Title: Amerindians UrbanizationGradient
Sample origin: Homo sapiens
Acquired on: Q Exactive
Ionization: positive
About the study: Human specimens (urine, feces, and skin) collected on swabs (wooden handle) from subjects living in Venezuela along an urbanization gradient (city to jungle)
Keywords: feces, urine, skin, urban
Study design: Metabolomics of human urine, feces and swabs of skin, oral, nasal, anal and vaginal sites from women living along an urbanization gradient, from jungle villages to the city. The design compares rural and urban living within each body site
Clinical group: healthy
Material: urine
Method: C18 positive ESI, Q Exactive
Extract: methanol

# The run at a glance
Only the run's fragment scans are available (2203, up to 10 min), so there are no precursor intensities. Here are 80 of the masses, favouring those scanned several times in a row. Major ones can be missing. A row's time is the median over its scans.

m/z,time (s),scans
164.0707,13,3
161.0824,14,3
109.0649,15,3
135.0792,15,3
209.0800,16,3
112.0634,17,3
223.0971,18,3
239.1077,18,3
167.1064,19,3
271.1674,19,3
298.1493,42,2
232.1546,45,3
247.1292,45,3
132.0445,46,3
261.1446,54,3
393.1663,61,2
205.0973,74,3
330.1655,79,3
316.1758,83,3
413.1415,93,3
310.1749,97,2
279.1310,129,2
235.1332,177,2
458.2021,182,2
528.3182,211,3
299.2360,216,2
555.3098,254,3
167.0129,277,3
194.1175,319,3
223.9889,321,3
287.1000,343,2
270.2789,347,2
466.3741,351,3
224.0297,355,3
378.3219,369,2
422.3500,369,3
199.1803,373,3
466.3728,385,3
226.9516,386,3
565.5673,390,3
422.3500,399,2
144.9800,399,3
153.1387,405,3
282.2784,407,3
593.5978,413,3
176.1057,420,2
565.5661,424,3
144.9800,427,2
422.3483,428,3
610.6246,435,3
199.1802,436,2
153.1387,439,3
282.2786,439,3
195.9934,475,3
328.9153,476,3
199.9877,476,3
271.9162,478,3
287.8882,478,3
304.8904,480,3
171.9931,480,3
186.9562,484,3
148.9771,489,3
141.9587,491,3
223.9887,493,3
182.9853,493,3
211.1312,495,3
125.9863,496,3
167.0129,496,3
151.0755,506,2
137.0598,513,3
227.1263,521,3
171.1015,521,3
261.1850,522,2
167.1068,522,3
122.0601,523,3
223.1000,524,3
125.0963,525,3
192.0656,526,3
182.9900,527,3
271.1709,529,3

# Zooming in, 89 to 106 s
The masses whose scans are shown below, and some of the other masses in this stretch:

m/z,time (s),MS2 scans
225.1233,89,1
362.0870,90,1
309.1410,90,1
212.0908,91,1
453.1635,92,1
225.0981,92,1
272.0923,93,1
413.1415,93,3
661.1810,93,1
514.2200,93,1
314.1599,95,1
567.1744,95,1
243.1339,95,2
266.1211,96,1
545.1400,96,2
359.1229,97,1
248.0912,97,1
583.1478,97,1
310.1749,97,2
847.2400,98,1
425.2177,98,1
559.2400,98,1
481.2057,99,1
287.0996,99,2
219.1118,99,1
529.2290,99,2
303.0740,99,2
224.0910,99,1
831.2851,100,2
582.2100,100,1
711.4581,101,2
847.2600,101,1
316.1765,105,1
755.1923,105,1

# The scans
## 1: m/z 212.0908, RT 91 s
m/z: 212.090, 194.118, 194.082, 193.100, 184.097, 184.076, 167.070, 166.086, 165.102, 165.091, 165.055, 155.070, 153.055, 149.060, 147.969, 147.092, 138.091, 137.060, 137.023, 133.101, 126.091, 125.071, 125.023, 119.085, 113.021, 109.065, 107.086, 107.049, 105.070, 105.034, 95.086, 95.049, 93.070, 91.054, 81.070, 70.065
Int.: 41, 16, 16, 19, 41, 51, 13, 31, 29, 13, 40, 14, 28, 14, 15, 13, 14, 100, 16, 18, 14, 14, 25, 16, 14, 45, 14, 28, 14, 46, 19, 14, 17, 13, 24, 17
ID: Neutral losses: CO to 184.097, CH2O2 to 166.086, C2H2O3 to 138.091, C2H5NO2 to 137.060. Low-mass fragments fit 155.070 C8H11O3+, 153.055 C8H9O3+, 147.092 C9H11N2+, 133.101 C10H13+, 125.023 C6H5O3+, 109.065 C7H9O+, 107.086 C8H11+, 107.049 C7H7O+, 105.070 C8H9+, 95.086 C7H11+, 95.049 C6H7O+, 93.070 C7H9+, 91.054 C7H7+, 81.070 C6H9+, 70.065 C4H8N+.

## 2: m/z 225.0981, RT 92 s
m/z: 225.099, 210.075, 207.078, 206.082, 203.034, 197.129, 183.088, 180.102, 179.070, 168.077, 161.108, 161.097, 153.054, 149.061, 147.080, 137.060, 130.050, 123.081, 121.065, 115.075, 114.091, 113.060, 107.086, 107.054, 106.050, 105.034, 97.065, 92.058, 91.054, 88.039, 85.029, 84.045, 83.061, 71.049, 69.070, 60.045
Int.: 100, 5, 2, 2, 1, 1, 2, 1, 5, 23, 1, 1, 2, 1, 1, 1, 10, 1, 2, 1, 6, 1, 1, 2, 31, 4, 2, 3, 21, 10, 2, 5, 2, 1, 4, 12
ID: Ion formula probably C9H13N4O3+. This spectrum alone may not be enough to confirm it. (p = 0.64).
Candidates for C9H12N4O3 [M+H]+, with the chance of each: 39% Theacrine, Cn1c(=O)c2c(n(C)c1=O)n(C)c(=O)n2C; 61% something else
Peak formulas, by exact mass: 225.099 C9H13N4O3+ precursor; 210.075 C8H10N4O3+•; 183.088 C7H11N4O2+ (C2H2O lost); 168.077 C7H10N3O2+ (C2H3NO lost); 130.050 C5H8NO3+ (C4H5N3 lost); 114.091 C6H12NO+; 113.060 C6H9O2+; 106.050 C3H8NO3+; 105.034 C7H5O+; 97.065 C6H9O+; 91.054 C7H7+; 88.039 C3H6NO2+; 85.029 C4H5O2+; 84.045 C4H6NO+; 83.061 C4H7N2+; 69.070 C5H9+; 60.045 C2H6NO+

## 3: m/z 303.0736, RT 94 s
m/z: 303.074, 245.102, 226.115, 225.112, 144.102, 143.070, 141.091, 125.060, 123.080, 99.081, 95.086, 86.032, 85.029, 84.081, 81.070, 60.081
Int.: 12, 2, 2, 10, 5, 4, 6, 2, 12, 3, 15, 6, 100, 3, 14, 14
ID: Tentatively Phenylacetylglutamine, NC(=O)CCC(NC(=O)Cc1ccccc1)C(=O)O (C13H16N2O4, [M+K]+). Another ion of the same compound would help confirm this. (p = 0.63).
Peak formulas, by exact mass: 303.074 C13H16KN2O4+ precursor; 144.102 C7H14NO2+; 141.091 C8H13O2+; 123.080 C8H11O+; 95.086 C7H11+; 85.029 C4H5O2+; 81.070 C6H9+; 60.081 C3H10N+

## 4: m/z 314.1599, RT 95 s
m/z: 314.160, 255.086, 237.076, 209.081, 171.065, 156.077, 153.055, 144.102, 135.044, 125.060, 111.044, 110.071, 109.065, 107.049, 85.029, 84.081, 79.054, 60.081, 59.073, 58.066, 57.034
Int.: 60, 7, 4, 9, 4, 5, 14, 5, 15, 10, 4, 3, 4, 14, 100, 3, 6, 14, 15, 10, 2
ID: C15H24NO6+; most likely C15H23NO6 as [M+H]+. No structure assigned. (p = 0.92).
Peak formulas, by exact mass: 314.160 C15H24NO6+ precursor; 255.086 C12H15O6+ (C3H9N lost); 237.076 C12H13O5+; 209.081 C11H13O4+; 153.055 C8H9O3+; 144.102 C7H14NO2+; 135.044 C8H7O2+; 125.060 C7H9O2+; 111.044 C6H7O2+; 109.065 C7H9O+; 107.049 C7H7O+; 85.029 C4H5O2+; 79.054 C6H7+; 60.081 C3H10N+; 58.066 C3H8N+

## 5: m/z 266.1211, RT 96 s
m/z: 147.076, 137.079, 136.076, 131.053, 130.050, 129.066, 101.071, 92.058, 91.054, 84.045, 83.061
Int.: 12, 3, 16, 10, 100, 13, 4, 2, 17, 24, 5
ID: Likely Phenylacetylglutamine, NC(=O)CCC(NC(=O)Cc1ccccc1)C(=O)O (C13H16N2O4, [M+H]+). The selected precursor is its M+1 isotope peak. (p = 0.79)

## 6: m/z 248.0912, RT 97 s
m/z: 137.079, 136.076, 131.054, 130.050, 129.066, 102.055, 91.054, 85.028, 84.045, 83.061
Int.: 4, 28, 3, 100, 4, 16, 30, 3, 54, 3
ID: [M+H-H2O]+ of C13H15NO5; a weak lead is N-Phenylacetylglutamic acid, O=C(O)CCC(NC(=O)Cc1ccccc1)C(=O)O or something close to it. (p = 0.63). Likely class: Carboxylic acids and derivatives.
Candidates for C13H15NO5 [M+H-H2O]+, with the chance of each: 45% N-Phenylacetylglutamic acid, O=C(O)CCC(NC(=O)Cc1ccccc1)C(=O)O; 55% something else
Peak formulas, by exact mass: 136.076 C8H10NO+; 130.050 C5H8NO3+; 102.055 C4H8NO2+; 91.054 C7H7+; 84.045 C4H6NO+

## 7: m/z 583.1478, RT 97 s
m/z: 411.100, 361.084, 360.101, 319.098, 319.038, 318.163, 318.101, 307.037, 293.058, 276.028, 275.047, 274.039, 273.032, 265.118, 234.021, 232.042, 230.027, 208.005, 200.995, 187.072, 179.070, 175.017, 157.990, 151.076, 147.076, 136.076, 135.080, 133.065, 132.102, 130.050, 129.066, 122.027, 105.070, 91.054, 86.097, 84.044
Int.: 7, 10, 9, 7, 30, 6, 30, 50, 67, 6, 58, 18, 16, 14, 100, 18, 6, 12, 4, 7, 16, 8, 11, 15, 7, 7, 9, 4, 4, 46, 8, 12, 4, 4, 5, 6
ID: Low-mass fragments fit 147.076 C5H11N2O3+, 136.076 C8H10NO+, 130.050 C5H8NO3+, 129.066 C5H9N2O2+, 86.097 C5H12N+, 84.044 C4H6NO+.

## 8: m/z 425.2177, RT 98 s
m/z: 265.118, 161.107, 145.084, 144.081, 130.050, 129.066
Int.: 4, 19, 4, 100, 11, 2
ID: Formula candidates: C23H29N4O4+, score 0.52. Top candidate: [M+H]+ of C23H28N4O4. If C23H29N4O4+: peaks explained: 161.107 C10H13N2+, 144.081 C10H10N+, 130.050 C5H8NO3+.

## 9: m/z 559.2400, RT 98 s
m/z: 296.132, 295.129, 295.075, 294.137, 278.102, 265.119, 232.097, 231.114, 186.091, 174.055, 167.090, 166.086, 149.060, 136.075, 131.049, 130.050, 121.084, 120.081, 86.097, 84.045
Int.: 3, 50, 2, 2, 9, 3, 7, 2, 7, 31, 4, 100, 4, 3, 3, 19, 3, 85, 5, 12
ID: Low-mass fragments fit 130.050 C5H8NO3+, 120.081 C8H10N+, 84.045 C4H6NO+.

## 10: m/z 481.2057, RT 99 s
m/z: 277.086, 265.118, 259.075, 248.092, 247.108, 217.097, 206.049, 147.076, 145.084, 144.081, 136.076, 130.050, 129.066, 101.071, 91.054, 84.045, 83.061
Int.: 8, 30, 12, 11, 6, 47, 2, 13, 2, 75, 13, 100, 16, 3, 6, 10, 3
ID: Low-mass fragments fit 147.076 C5H11N2O3+, 144.081 C10H10N+, 136.076 C8H10NO+, 130.050 C5H8NO3+, 129.066 C5H9N2O2+, 91.054 C7H7+, 84.045 C4H6NO+.

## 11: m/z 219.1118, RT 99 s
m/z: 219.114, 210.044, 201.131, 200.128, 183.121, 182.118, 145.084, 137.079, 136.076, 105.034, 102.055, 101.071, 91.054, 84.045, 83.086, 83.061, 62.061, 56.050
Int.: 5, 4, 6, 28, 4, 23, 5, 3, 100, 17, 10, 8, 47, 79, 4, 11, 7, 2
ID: C12H15N2O2+; most likely C12H14N2O2 as [M+H]+. No structure assigned. (p = 0.85).
Peak formulas, by exact mass: 219.114 C12H15N2O2+ precursor; 136.076 C8H10NO+ (C4H5NO lost); 105.034 C7H5O+; 102.055 C4H8NO2+; 101.071 C4H9N2O+; 91.054 C7H7+; 84.045 C4H6NO+; 83.086 C6H11+; 83.061 C4H7N2+; 62.061 C2H8NO+

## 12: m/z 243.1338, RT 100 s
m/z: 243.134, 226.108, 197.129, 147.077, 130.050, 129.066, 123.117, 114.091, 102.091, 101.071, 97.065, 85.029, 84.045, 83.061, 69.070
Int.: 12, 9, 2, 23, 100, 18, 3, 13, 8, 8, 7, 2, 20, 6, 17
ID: C11H19N2O4+; most likely C11H18N2O4 as [M+H]+. No structure assigned. (p = 0.74). Likely class: Carboxylic acids and derivatives.
Peak formulas, by exact mass: 243.134 C11H19N2O4+ precursor; 226.108 C11H16NO4+ (NH3 lost); 147.077 C5H11N2O3+ (C6H8O lost); 130.050 C5H8NO3+; 129.066 C5H9N2O2+; 114.091 C6H12NO+; 102.091 C5H12NO+; 101.071 C4H9N2O+; 97.065 C6H9O+; 84.045 C4H6NO+; 83.061 C4H7N2+; 69.070 C5H9+

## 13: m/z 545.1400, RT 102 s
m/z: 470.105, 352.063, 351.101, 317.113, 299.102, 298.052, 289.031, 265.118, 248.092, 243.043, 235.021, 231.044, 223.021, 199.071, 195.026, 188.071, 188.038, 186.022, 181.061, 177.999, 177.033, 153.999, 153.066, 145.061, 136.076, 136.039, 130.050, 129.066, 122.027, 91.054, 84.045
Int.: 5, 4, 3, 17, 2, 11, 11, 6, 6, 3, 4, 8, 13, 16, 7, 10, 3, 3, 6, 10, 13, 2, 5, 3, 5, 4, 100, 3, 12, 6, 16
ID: C21H29N4O9S2+; most likely C21H28N4O9S2 as [M+H]+. No structure assigned. (p = 0.99).
Candidates for C21H28N4O9S2 [M+H]+, with the chance of each: 20% NC(CSSCC(NC(=O)CCC(NC(=O)Cc1ccccc1)C(=O)O)C(=O)NCC(=O)O)C(=O)O (in silico); 80% something else
Peak formulas, by exact mass: 470.105 C19H24N3O7S2+ (C2H5NO2 lost); 265.118 C13H17N2O4+; 248.092 C13H14NO4+; 199.071 C8H11N2O4+; 188.071 C11H10NO2+; 181.061 C8H9N2O3+; 153.066 C7H9N2O2+; 136.076 C8H10NO+; 130.050 C5H8NO3+; 122.027 C3H8NO2S+; 91.054 C7H7+; 84.045 C4H6NO+

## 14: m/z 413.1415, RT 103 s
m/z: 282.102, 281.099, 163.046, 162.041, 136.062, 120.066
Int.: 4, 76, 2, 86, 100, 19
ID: [M+H]+, C15H20N6O8, CC(O)C(NC(=O)Nc1ncnc2c1ncn2C1OC(CO)C(O)C1O)C(=O)O, N6-Threonylcarbamoyladenosine [level 2] A positional isomer or stereoisomer could give the same spectrum.
Peak formulas, by exact mass: 281.099 C10H13N6O4+ from *n1cnc2c(NC(=O)NC(C(=O)O)C(C)O)ncnc21; 162.041 C6H4N5O+; 136.062 C5H6N5+ protonated adenine; 120.066 C4H10NO3+ from *NC(C(=O)O)C(C)O

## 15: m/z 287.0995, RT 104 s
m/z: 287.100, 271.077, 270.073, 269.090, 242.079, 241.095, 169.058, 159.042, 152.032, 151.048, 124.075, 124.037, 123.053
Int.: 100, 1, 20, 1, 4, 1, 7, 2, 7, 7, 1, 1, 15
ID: Appears at about the same time as scan 3, and together they fit one molecule, C13H16N2O4, as [M+K]+ there and [M+Na]+ here. [M+Na]+ of Phenylacetylglutamine (C13H16N2O4); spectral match. C(C(=O)NC(CCC(N)=O)C(=O)O)c1ccccc1.
Peak formulas, by exact mass: 287.100 C13H16N2NaO4+ precursor; 270.073 C13H13NNaO4+ (NH3 lost); 169.058 C5H10N2NaO3+; 152.032 C5H7NNaO3+; 151.048 C5H8N2NaO2+; 123.053 C4H8N2NaO+

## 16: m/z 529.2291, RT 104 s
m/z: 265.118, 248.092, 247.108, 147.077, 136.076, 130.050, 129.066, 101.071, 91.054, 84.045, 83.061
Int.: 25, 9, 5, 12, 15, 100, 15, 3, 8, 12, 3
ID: Appears at about the same time as scan 15, and together they fit one molecule, C13H16N2O4, as [M+Na]+ there and [2M+H]+ here. That would make the ion C26H33N4O8+.
Peak formulas, by exact mass: 265.118 C13H17N2O4+; 248.092 C13H14NO4+; 247.108 C13H15N2O3+; 147.077 C5H11N2O3+; 136.076 C8H10NO+; 130.050 C5H8NO3+; 129.066 C5H9N2O2+; 91.054 C7H7+; 84.045 C4H6NO+

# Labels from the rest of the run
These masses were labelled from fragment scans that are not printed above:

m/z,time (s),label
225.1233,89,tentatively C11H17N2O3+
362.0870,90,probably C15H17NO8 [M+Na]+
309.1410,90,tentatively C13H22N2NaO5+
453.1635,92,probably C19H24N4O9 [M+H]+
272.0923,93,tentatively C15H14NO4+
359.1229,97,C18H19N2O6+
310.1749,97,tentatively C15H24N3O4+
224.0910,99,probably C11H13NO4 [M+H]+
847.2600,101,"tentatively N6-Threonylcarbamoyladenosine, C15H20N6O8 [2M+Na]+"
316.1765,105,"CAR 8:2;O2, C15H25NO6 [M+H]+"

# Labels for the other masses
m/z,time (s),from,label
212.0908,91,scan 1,not assigned
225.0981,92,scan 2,tentatively C9H13N4O3+
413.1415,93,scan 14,"putatively N6-Threonylcarbamoyladenosine, C15H20N6O8 [M+H]+"
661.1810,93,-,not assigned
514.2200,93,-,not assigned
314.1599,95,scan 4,probably C15H23NO6 [M+H]+
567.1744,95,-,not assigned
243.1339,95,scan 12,probably C11H18N2O4 [M+H]+
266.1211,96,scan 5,perhaps an isotope peak of C13H17N2O4+
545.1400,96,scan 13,probably C21H28N4O9S2 [M+H]+
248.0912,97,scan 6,"tentatively N-Phenylacetylglutamic acid or an isomer, C13H15NO5 [M+H-H2O]+"
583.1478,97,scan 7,not assigned
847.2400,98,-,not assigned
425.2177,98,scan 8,not assigned
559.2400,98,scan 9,not assigned
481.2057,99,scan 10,not assigned
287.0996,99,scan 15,"putatively Phenylacetylglutamine, C13H16N2O4 [M+Na]+"
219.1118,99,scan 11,probably C12H14N2O2 [M+H]+
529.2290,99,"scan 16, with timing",probably [2M+H]+ of the molecule that gives 287.0996 (putatively Phenylacetylglutamine)
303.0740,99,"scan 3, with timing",probably [M+K]+ of the molecule that gives 287.0996 (putatively Phenylacetylglutamine)
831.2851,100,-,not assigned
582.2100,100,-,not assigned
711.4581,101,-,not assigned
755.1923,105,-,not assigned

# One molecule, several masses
- At 99 s, 3 masses probably come from one molecule, putatively Phenylacetylglutamine (C13H16N2O4): 287.0996 [M+Na]+, 303.0740 [M+K]+ and 529.2290 [2M+H]+.